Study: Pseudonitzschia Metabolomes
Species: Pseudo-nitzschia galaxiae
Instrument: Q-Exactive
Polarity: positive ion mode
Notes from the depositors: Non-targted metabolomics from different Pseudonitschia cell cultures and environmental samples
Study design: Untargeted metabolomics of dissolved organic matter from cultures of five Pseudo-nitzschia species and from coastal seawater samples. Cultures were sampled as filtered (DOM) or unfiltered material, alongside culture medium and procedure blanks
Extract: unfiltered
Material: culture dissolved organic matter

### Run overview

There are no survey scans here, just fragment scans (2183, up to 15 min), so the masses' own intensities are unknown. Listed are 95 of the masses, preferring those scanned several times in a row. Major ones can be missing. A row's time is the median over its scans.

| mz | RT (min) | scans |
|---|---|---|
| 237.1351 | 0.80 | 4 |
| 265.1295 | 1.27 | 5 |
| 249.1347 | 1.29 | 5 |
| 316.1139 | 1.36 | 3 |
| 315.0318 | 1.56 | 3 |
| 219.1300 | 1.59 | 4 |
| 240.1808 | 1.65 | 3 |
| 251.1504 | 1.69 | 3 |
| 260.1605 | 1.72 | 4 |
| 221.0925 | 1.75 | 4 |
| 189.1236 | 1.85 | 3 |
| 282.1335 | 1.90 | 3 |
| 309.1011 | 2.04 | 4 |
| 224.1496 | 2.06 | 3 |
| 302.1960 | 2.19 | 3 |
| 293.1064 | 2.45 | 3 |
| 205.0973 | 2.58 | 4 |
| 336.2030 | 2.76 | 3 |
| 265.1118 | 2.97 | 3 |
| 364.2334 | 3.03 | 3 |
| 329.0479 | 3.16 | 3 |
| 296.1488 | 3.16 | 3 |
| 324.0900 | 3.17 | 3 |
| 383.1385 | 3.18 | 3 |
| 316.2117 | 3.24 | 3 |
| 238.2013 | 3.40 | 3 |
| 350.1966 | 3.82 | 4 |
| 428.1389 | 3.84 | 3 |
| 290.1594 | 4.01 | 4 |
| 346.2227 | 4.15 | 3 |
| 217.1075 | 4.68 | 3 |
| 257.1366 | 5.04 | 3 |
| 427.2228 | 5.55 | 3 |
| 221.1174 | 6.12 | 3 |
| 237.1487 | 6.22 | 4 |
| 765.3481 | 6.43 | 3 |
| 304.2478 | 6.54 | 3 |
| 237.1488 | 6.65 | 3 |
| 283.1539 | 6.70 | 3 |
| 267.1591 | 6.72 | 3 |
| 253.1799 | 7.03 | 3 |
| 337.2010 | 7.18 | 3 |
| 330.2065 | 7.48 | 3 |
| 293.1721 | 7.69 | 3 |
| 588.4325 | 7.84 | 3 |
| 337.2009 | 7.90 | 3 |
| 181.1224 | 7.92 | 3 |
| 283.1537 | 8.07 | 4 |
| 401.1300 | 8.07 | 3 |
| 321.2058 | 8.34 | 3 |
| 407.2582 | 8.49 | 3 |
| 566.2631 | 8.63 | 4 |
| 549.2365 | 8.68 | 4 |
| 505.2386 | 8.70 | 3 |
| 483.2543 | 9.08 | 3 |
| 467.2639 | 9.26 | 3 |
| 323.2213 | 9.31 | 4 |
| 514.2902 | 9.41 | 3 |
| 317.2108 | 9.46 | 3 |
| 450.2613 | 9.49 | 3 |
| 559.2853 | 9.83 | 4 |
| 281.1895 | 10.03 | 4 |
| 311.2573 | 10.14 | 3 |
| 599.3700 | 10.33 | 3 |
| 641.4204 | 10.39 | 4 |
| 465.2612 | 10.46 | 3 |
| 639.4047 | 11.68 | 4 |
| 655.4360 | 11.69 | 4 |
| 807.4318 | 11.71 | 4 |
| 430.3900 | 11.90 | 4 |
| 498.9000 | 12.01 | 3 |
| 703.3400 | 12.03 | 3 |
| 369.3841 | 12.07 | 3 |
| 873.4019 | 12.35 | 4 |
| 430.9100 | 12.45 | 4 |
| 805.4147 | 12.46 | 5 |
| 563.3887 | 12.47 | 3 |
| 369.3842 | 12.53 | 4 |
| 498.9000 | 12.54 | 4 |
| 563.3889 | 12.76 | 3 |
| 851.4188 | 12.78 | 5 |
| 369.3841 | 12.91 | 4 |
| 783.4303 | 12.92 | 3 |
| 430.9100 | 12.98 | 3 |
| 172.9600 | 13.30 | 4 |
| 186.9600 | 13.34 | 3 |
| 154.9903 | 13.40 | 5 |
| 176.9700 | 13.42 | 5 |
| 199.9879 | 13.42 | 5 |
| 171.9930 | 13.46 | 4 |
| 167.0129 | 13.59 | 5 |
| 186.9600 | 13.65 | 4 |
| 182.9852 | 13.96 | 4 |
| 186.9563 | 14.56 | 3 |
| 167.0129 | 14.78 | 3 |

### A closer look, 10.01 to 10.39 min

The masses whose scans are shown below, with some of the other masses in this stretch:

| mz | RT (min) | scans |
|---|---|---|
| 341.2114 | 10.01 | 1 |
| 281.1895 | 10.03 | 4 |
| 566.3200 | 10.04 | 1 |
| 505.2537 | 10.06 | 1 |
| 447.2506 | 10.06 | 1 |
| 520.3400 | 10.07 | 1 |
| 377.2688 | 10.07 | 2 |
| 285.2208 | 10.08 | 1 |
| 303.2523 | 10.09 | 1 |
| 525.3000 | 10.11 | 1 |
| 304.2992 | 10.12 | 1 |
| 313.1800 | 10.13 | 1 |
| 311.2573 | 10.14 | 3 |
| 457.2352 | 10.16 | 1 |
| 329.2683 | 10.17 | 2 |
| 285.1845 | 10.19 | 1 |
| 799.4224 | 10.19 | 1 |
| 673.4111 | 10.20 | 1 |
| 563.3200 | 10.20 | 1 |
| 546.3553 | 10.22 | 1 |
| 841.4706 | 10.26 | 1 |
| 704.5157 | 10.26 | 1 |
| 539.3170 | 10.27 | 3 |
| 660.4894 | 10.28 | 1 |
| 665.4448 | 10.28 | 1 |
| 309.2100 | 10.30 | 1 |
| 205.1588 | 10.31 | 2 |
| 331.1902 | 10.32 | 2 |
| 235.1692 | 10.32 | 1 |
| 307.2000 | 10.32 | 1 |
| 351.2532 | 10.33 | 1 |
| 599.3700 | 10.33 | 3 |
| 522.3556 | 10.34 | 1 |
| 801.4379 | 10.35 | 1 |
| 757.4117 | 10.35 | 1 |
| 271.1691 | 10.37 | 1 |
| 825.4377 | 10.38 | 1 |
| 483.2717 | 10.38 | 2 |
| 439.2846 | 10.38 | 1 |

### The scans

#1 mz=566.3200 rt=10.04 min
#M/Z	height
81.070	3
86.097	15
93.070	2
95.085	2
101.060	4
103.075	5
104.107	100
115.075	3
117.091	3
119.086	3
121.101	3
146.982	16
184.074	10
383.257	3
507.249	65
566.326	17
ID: A weak lead: LPC 20:4, C28H50NO7P, [M+Na]+.
Peak formulas, by exact mass:
  86.097 = C5H12N+
  101.060 = C5H9O2+
  103.075 = C5H11O2+
  104.107 = C5H14NO+
  146.982 = C2H5NaO4P+
  507.249 = C25H41NaO7P+ (C3H9N lost)
  566.326 = precursor

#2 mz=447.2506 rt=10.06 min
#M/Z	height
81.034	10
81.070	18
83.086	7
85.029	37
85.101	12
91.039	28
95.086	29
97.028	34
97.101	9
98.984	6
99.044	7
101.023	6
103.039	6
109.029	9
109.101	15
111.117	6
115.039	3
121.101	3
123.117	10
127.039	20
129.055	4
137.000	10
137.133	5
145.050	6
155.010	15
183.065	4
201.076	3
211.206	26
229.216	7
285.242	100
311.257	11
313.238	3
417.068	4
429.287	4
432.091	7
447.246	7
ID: Ion formula probably C22H40O7P+.
Peak formulas, by exact mass:
  81.034 = C5H5O+
  81.070 = C6H9+
  83.086 = C6H11+
  85.029 = C4H5O2+
  85.101 = C6H13+
  91.039 = C3H7O3+
  95.086 = C7H11+
  97.028 = C5H5O2+
  97.101 = C7H13+
  98.984 = H4O4P+
  99.044 = C5H7O2+
  101.023 = C4H5O3+
  103.039 = C4H7O3+
  109.029 = C6H5O2+
  109.101 = C8H13+
  111.117 = C8H15+
  123.117 = C9H15+
  127.039 = C6H7O3+
  129.055 = C6H9O3+
  137.000 = C3H6O4P+
  137.133 = C10H17+
  145.050 = C6H9O4+
  155.010 = C3H8O5P+
  183.065 = C9H11O4+
  211.206 = C14H27O+
  229.216 = C14H29O2+
  285.242 = C17H33O3+
  311.257 = C19H35O3+
  447.246 = precursor

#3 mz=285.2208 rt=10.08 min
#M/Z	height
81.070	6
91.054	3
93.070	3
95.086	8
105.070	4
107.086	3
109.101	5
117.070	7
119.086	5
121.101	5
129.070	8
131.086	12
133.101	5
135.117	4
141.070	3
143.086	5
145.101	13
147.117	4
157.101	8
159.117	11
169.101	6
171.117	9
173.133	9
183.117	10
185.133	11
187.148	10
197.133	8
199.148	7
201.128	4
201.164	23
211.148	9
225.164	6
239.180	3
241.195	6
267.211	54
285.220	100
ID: The ion is C20H29O+. Class: Fatty Acyls.
Peak formulas, by exact mass:
  81.070 = C6H9+
  91.054 = C7H7+
  93.070 = C7H9+
  95.086 = C7H11+
  105.070 = C8H9+
  107.086 = C8H11+
  109.101 = C8H13+
  117.070 = C9H9+
  119.086 = C9H11+
  121.101 = C9H13+
  129.070 = C10H9+
  131.086 = C10H11+
  133.101 = C10H13+
  135.117 = C10H15+
  141.070 = C11H9+
  143.086 = C11H11+
  145.101 = C11H13+
  147.117 = C11H15+
  157.101 = C12H13+
  159.117 = C12H15+
  169.101 = C13H13+
  171.117 = C13H15+
  173.133 = C13H17+
  183.117 = C14H15+
  185.133 = C14H17+
  187.148 = C14H19+ (C6H10O lost)
  197.133 = C15H17+ (C5H12O lost)
  199.148 = C15H19+ (C5H10O lost)
  201.128 = C14H17O+ (C6H12 lost)
  201.164 = C15H21+ (C5H8O lost)
  211.148 = C16H19+ (C4H10O lost)
  225.164 = C17H21+ (C3H8O lost)
  239.180 = C18H23+ (C2H6O lost)
  241.195 = C18H25+ (C2H4O lost)
  267.211 = C20H27+ (H2O lost)
  285.220 = precursor

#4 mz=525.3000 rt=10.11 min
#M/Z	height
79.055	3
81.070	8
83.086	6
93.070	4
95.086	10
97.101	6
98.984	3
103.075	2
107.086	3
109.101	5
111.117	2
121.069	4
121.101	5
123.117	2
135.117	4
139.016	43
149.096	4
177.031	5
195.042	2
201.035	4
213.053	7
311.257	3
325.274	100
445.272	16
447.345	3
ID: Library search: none. No confident formula. By mass alone: 121.101 C9H13+, 97.101 C7H13+, 95.086 C7H11+, 83.086 C6H11+, 81.070 C6H9+.

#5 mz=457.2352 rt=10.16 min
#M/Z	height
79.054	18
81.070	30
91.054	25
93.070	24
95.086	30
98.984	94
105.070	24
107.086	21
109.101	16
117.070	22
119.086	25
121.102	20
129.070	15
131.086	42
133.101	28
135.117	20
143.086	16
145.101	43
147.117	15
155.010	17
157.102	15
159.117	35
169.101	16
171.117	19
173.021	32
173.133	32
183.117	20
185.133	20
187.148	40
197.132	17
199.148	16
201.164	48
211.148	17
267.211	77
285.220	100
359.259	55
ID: Ion formula probably C23H38O7P+.
Peak formulas, by exact mass:
  79.054 = C6H7+
  81.070 = C6H9+
  91.054 = C7H7+
  93.070 = C7H9+
  95.086 = C7H11+
  98.984 = H4O4P+
  105.070 = C8H9+
  107.086 = C8H11+
  109.101 = C8H13+
  117.070 = C9H9+
  119.086 = C9H11+
  121.102 = C9H13+
  129.070 = C10H9+
  131.086 = C10H11+
  133.101 = C10H13+
  135.117 = C10H15+
  143.086 = C11H11+
  145.101 = C11H13+
  147.117 = C11H15+
  155.010 = C3H8O5P+
  157.102 = C12H13+
  159.117 = C12H15+
  169.101 = C13H13+
  171.117 = C13H15+
  173.021 = C3H10O6P+
  173.133 = C13H17+
  183.117 = C14H15+
  185.133 = C14H17+
  187.148 = C14H19+
  197.132 = C15H17+
  199.148 = C15H19+
  201.164 = C15H21+
  211.148 = C16H19+
  267.211 = C20H27+
  359.259 = C23H35O3+ (H3PO4 lost)

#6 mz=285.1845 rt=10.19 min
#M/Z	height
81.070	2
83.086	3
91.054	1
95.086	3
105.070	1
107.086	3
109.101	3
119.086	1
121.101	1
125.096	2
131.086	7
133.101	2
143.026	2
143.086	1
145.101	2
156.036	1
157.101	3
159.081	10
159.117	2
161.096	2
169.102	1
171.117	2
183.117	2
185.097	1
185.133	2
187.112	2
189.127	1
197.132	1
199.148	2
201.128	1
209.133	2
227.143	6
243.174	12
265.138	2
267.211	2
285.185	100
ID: The ion is C19H25O2+.
Peak formulas, by exact mass:
  81.070 = C6H9+
  83.086 = C6H11+
  91.054 = C7H7+
  95.086 = C7H11+
  105.070 = C8H9+
  107.086 = C8H11+
  109.101 = C8H13+
  119.086 = C9H11+
  121.101 = C9H13+
  125.096 = C8H13O+
  131.086 = C10H11+
  133.101 = C10H13+
  143.086 = C11H11+
  145.101 = C11H13+
  157.101 = C12H13+
  159.081 = C11H11O+
  159.117 = C12H15+
  161.096 = C11H13O+
  169.102 = C13H13+
  171.117 = C13H15+
  183.117 = C14H15+
  185.097 = C13H13O+
  185.133 = C14H17+
  187.112 = C13H15O+ (C6H10O lost)
  189.127 = C13H17O+ (C6H8O lost)
  197.132 = C15H17+ (C4H8O2 lost)
  199.148 = C15H19+ (C4H6O2 lost)
  201.128 = C14H17O+ (C5H8O lost)
  209.133 = C16H17+ (C3H8O2 lost)
  227.143 = C16H19O+ (C3H6O lost)
  243.174 = C17H23O+ (C2H2O lost)
  285.185 = precursor

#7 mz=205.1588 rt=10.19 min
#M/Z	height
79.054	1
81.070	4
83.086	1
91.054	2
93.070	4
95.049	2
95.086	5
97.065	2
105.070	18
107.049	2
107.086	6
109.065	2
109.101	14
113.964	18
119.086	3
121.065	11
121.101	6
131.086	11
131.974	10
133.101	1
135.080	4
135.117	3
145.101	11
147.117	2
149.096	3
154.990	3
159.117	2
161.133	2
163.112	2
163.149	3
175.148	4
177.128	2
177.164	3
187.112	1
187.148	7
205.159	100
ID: The ion is C14H21O+.
Peak formulas, by exact mass:
  79.054 = C6H7+
  81.070 = C6H9+
  83.086 = C6H11+
  91.054 = C7H7+
  93.070 = C7H9+
  95.049 = C6H7O+
  95.086 = C7H11+
  97.065 = C6H9O+
  105.070 = C8H9+
  107.049 = C7H7O+ (C7H14 lost)
  107.086 = C8H11+ (C6H10O lost)
  109.065 = C7H9O+ (C7H12 lost)
  109.101 = C8H13+ (C6H8O lost)
  119.086 = C9H11+ (C5H10O lost)
  121.065 = C8H9O+ (C6H12 lost)
  121.101 = C9H13+ (C5H8O lost)
  131.086 = C10H11+ (C4H10O lost)
  133.101 = C10H13+ (C4H8O lost)
  135.080 = C9H11O+ (C5H10 lost)
  135.117 = C10H15+ (C4H6O lost)
  145.101 = C11H13+ (C3H8O lost)
  147.117 = C11H15+ (C3H6O lost)
  149.096 = C10H13O+ (C4H8 lost)
  159.117 = C12H15+ (C2H6O lost)
  161.133 = C12H17+ (C2H4O lost)
  163.112 = C11H15O+ (C3H6 lost)
  163.149 = C12H19+ (C2H2O lost)
  175.148 = C13H19+ (CH2O lost)
  177.128 = C12H17O+ (C2H4 lost)
  177.164 = C13H21+ (CO lost)
  187.148 = C14H19+ (H2O lost)
  205.159 = precursor

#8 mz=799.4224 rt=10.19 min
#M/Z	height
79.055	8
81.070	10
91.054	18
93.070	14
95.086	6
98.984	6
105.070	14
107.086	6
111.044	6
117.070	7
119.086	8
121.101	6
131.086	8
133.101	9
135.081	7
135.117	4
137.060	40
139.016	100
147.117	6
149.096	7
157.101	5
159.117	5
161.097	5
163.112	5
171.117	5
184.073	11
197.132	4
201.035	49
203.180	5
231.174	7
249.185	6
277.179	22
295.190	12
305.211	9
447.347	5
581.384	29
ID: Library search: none. No confident formula. By mass alone: 149.096 C10H13O+, 147.117 C11H15+, 137.060 C8H9O2+, 135.081 C9H11O+, 133.101 C10H13+, 131.086 C10H11+, 121.101 C9H13+, 119.086 C9H11+, 117.070 C9H9+, 111.044 C6H7O2+, 107.086 C8H11+, 105.070 C8H9+, 95.086 C7H11+, 93.070 C7H9+, 91.054 C7H7+, 81.070 C6H9+, 79.055 C6H7+. Often a marker: 91.054 (benzyl or tropylium); isomers are possible.

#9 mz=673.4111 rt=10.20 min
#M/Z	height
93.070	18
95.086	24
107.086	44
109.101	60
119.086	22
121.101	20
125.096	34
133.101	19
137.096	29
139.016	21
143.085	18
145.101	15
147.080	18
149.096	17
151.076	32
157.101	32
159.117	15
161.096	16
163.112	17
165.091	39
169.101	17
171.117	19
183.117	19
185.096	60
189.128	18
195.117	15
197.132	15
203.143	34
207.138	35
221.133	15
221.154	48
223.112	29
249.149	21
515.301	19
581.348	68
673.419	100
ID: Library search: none. Tentative formulas, best first: C42H57O7+ 0.37. By mass alone: 171.117 C13H15+, 169.101 C13H13+, 165.091 C10H13O2+, 163.112 C11H15O+, 159.117 C12H15+, 157.101 C12H13+, 151.076 C9H11O2+, 149.096 C10H13O+, 145.101 C11H13+, 143.085 C11H11+, 137.096 C9H13O+, 133.101 C10H13+, 125.096 C8H13O+, 121.101 C9H13+, 119.086 C9H11+, 109.101 C8H13+, 107.086 C8H11+, 95.086 C7H11+, 93.070 C7H9+.

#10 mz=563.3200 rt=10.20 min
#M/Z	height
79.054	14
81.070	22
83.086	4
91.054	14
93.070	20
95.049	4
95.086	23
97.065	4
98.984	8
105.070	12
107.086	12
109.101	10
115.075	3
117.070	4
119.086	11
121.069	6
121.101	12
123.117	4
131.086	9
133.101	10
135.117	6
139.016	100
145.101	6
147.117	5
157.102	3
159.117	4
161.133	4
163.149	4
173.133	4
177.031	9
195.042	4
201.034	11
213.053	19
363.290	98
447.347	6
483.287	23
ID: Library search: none. Tentative formulas, best first: C29H48NaO9+ 0.08. By mass alone: 145.101 C11H13+, 135.117 C10H15+, 133.101 C10H13+, 131.086 C10H11+, 121.101 C9H13+, 119.086 C9H11+, 109.101 C8H13+, 107.086 C8H11+, 105.070 C8H9+, 95.086 C7H11+, 93.070 C7H9+, 91.054 C7H7+, 81.070 C6H9+, 79.054 C6H7+.

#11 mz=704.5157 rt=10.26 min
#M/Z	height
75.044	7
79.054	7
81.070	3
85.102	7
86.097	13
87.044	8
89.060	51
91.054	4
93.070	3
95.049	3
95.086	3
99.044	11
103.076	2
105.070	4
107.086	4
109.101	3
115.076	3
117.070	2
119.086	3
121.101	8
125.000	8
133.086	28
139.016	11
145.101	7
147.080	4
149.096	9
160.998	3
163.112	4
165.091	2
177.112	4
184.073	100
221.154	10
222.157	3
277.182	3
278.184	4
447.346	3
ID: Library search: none. No confident formula. By mass alone: 149.096 C10H13O+, 145.101 C11H13+, 133.086 C6H13O3+, 121.101 C9H13+, 99.044 C5H7O2+, 89.060 C4H9O2+, 87.044 C4H7O2+, 86.097 C5H12N+, 85.102 C6H13+, 79.054 C6H7+, 75.044 C3H7O2+. Often a marker: 133.086 (polyethylene glycol unit), 89.060 (polyethylene glycol unit); isomers are possible.

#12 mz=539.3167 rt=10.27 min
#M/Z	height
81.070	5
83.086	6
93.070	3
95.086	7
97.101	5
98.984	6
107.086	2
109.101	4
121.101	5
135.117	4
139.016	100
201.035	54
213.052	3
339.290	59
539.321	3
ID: Ion formula probably C26H52O7PS+.
Peak formulas, by exact mass:
  81.070 = C6H9+
  83.086 = C6H11+
  95.086 = C7H11+
  97.101 = C7H13+
  98.984 = H4O4P+
  121.101 = C9H13+
  139.016 = C3H8O4P+
  339.290 = C21H39O3+
  539.321 = precursor

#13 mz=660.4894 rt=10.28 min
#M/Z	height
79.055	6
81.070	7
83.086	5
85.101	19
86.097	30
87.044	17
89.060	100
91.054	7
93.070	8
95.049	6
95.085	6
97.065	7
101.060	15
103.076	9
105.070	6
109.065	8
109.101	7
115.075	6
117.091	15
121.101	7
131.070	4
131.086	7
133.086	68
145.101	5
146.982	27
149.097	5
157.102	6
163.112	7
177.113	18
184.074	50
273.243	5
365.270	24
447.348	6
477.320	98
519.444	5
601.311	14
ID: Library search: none. No confident formula. By mass alone: 163.112 C11H15O+, 157.102 C12H13+, 145.101 C11H13+, 133.086 C6H13O3+, 131.086 C10H11+, 121.101 C9H13+, 117.091 C6H13O2+, 115.075 C6H11O2+, 109.101 C8H13+, 109.065 C7H9O+, 105.070 C8H9+, 103.076 C5H11O2+, 101.060 C5H9O2+, 97.065 C6H9O+, 95.085 C7H11+, 95.049 C6H7O+, 93.070 C7H9+, 91.054 C7H7+, 89.060 C4H9O2+, 87.044 C4H7O2+, 86.097 C5H12N+, 85.101 C6H13+, 81.070 C6H9+, 79.055 C6H7+. Often a marker: 133.086 (polyethylene glycol unit), 89.060 (polyethylene glycol unit); isomers are possible.

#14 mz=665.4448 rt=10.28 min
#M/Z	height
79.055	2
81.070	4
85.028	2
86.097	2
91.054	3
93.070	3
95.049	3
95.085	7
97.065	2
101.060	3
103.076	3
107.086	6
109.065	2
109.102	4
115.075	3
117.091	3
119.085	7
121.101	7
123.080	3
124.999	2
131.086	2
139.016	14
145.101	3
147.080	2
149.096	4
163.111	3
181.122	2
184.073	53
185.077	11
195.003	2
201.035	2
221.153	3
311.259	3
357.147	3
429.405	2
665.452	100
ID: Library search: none. No confident formula. By mass alone: 149.096 C10H13O+, 145.101 C11H13+, 123.080 C8H11O+, 121.101 C9H13+, 119.085 C9H11+, 117.091 C6H13O2+, 109.102 C8H13+, 103.076 C5H11O2+, 101.060 C5H9O2+, 95.085 C7H11+, 95.049 C6H7O+, 93.070 C7H9+, 81.070 C6H9+.

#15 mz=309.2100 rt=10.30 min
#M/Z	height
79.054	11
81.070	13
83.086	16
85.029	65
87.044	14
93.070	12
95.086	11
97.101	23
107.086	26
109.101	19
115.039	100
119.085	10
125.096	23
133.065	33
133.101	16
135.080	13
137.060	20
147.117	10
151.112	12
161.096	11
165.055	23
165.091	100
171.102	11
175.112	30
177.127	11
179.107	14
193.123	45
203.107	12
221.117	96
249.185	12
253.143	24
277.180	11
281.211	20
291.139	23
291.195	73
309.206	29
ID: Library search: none. No confident formula. By mass alone: 147.117 C11H15+, 133.101 C10H13+, 119.085 C9H11+, 109.101 C8H13+, 107.086 C8H11+, 97.101 C7H13+, 95.086 C7H11+, 93.070 C7H9+, 87.044 C4H7O2+, 85.029 C4H5O2+, 83.086 C6H11+, 81.070 C6H9+, 79.054 C6H7+.

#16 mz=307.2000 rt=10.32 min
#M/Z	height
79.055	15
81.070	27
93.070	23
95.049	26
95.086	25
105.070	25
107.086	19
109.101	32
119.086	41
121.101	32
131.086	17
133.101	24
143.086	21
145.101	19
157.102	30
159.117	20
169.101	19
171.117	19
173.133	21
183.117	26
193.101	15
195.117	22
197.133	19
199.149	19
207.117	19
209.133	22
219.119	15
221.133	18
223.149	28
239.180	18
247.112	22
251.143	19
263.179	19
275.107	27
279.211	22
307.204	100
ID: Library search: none. No confident formula. By mass alone: 173.133 C13H17+, 159.117 C12H15+, 157.102 C12H13+, 145.101 C11H13+, 143.086 C11H11+, 133.101 C10H13+, 131.086 C10H11+, 121.101 C9H13+, 119.086 C9H11+, 109.101 C8H13+, 107.086 C8H11+, 105.070 C8H9+, 95.086 C7H11+, 95.049 C6H7O+, 93.070 C7H9+, 81.070 C6H9+, 79.055 C6H7+.

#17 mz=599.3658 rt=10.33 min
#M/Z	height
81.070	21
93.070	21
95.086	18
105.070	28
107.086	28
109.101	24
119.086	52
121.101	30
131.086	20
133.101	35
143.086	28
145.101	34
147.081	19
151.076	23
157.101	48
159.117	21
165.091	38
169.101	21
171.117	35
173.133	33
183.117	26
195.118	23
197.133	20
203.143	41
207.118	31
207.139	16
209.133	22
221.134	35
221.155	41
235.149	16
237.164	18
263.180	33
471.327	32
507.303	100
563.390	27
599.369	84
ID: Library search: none. No confident formula. Mass differences fit HCl to 563.390. By mass alone: 173.133 C13H17+, 171.117 C13H15+, 169.101 C13H13+, 165.091 C10H13O2+, 159.117 C12H15+, 157.101 C12H13+, 151.076 C9H11O2+, 145.101 C11H13+, 143.086 C11H11+, 133.101 C10H13+, 131.086 C10H11+, 121.101 C9H13+, 119.086 C9H11+, 109.101 C8H13+, 107.086 C8H11+, 105.070 C8H9+, 95.086 C7H11+, 93.070 C7H9+, 81.070 C6H9+.

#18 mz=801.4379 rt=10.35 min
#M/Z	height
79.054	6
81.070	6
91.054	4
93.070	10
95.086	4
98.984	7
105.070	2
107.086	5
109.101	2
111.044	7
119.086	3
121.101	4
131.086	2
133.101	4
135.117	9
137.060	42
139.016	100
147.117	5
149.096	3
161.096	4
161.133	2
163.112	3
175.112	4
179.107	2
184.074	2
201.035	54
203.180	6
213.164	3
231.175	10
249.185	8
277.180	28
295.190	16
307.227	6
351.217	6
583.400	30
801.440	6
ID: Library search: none. No confident formula. By mass alone: 137.060 C8H9O2+, 135.117 C10H15+, 111.044 C6H7O2+, 107.086 C8H11+, 93.070 C7H9+, 81.070 C6H9+, 79.054 C6H7+.

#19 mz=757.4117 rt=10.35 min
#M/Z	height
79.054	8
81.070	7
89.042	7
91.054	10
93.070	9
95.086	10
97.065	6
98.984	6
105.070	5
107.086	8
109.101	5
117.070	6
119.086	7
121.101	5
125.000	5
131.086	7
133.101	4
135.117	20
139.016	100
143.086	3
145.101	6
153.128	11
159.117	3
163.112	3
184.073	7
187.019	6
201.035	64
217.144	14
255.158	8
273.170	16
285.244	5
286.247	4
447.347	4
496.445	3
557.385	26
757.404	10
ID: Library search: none. No confident formula. By mass alone: 153.128 C10H17O+, 145.101 C11H13+, 135.117 C10H15+, 131.086 C10H11+, 119.086 C9H11+, 117.070 C9H9+, 107.086 C8H11+, 105.070 C8H9+, 97.065 C6H9O+, 95.086 C7H11+, 93.070 C7H9+, 91.054 C7H7+, 81.070 C6H9+, 79.054 C6H7+.

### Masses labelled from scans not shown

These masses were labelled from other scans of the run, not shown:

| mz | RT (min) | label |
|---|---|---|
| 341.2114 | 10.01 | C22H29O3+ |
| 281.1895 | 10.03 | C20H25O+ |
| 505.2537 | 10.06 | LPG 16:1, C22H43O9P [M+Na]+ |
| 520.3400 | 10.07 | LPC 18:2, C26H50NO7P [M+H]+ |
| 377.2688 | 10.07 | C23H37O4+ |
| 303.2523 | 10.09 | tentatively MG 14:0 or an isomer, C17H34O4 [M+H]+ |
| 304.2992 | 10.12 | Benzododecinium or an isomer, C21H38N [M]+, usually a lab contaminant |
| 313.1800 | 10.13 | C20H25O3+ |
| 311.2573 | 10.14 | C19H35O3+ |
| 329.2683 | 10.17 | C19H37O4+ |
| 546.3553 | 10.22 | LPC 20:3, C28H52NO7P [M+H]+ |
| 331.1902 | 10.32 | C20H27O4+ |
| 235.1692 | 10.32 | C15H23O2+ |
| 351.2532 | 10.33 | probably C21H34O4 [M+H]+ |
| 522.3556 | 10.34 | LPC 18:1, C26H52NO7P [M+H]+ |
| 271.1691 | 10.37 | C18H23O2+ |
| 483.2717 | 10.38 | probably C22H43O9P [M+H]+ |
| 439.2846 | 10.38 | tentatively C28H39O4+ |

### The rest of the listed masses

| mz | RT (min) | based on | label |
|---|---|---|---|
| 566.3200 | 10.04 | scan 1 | tentatively LPC 20:4, C28H50NO7P [M+Na]+ |
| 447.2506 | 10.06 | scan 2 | tentatively C22H40O7P+ |
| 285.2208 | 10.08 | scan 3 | C20H29O+ |
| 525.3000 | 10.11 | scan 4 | unlabelled |
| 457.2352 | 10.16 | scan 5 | tentatively C23H38O7P+ |
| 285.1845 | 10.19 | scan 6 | C19H25O2+ |
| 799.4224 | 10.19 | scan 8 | unlabelled |
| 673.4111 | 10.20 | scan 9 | unlabelled |
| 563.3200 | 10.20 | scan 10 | unlabelled |
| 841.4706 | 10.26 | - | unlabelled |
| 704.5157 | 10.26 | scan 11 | unlabelled |
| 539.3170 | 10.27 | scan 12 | tentatively C26H52O7PS+ |
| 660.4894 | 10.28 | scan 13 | unlabelled |
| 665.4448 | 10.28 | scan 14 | unlabelled |
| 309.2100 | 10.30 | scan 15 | unlabelled |
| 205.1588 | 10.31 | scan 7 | C14H21O+ |
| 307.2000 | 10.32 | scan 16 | unlabelled |
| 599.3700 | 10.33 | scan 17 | unlabelled |
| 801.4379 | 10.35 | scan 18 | unlabelled |
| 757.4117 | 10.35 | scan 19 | unlabelled |
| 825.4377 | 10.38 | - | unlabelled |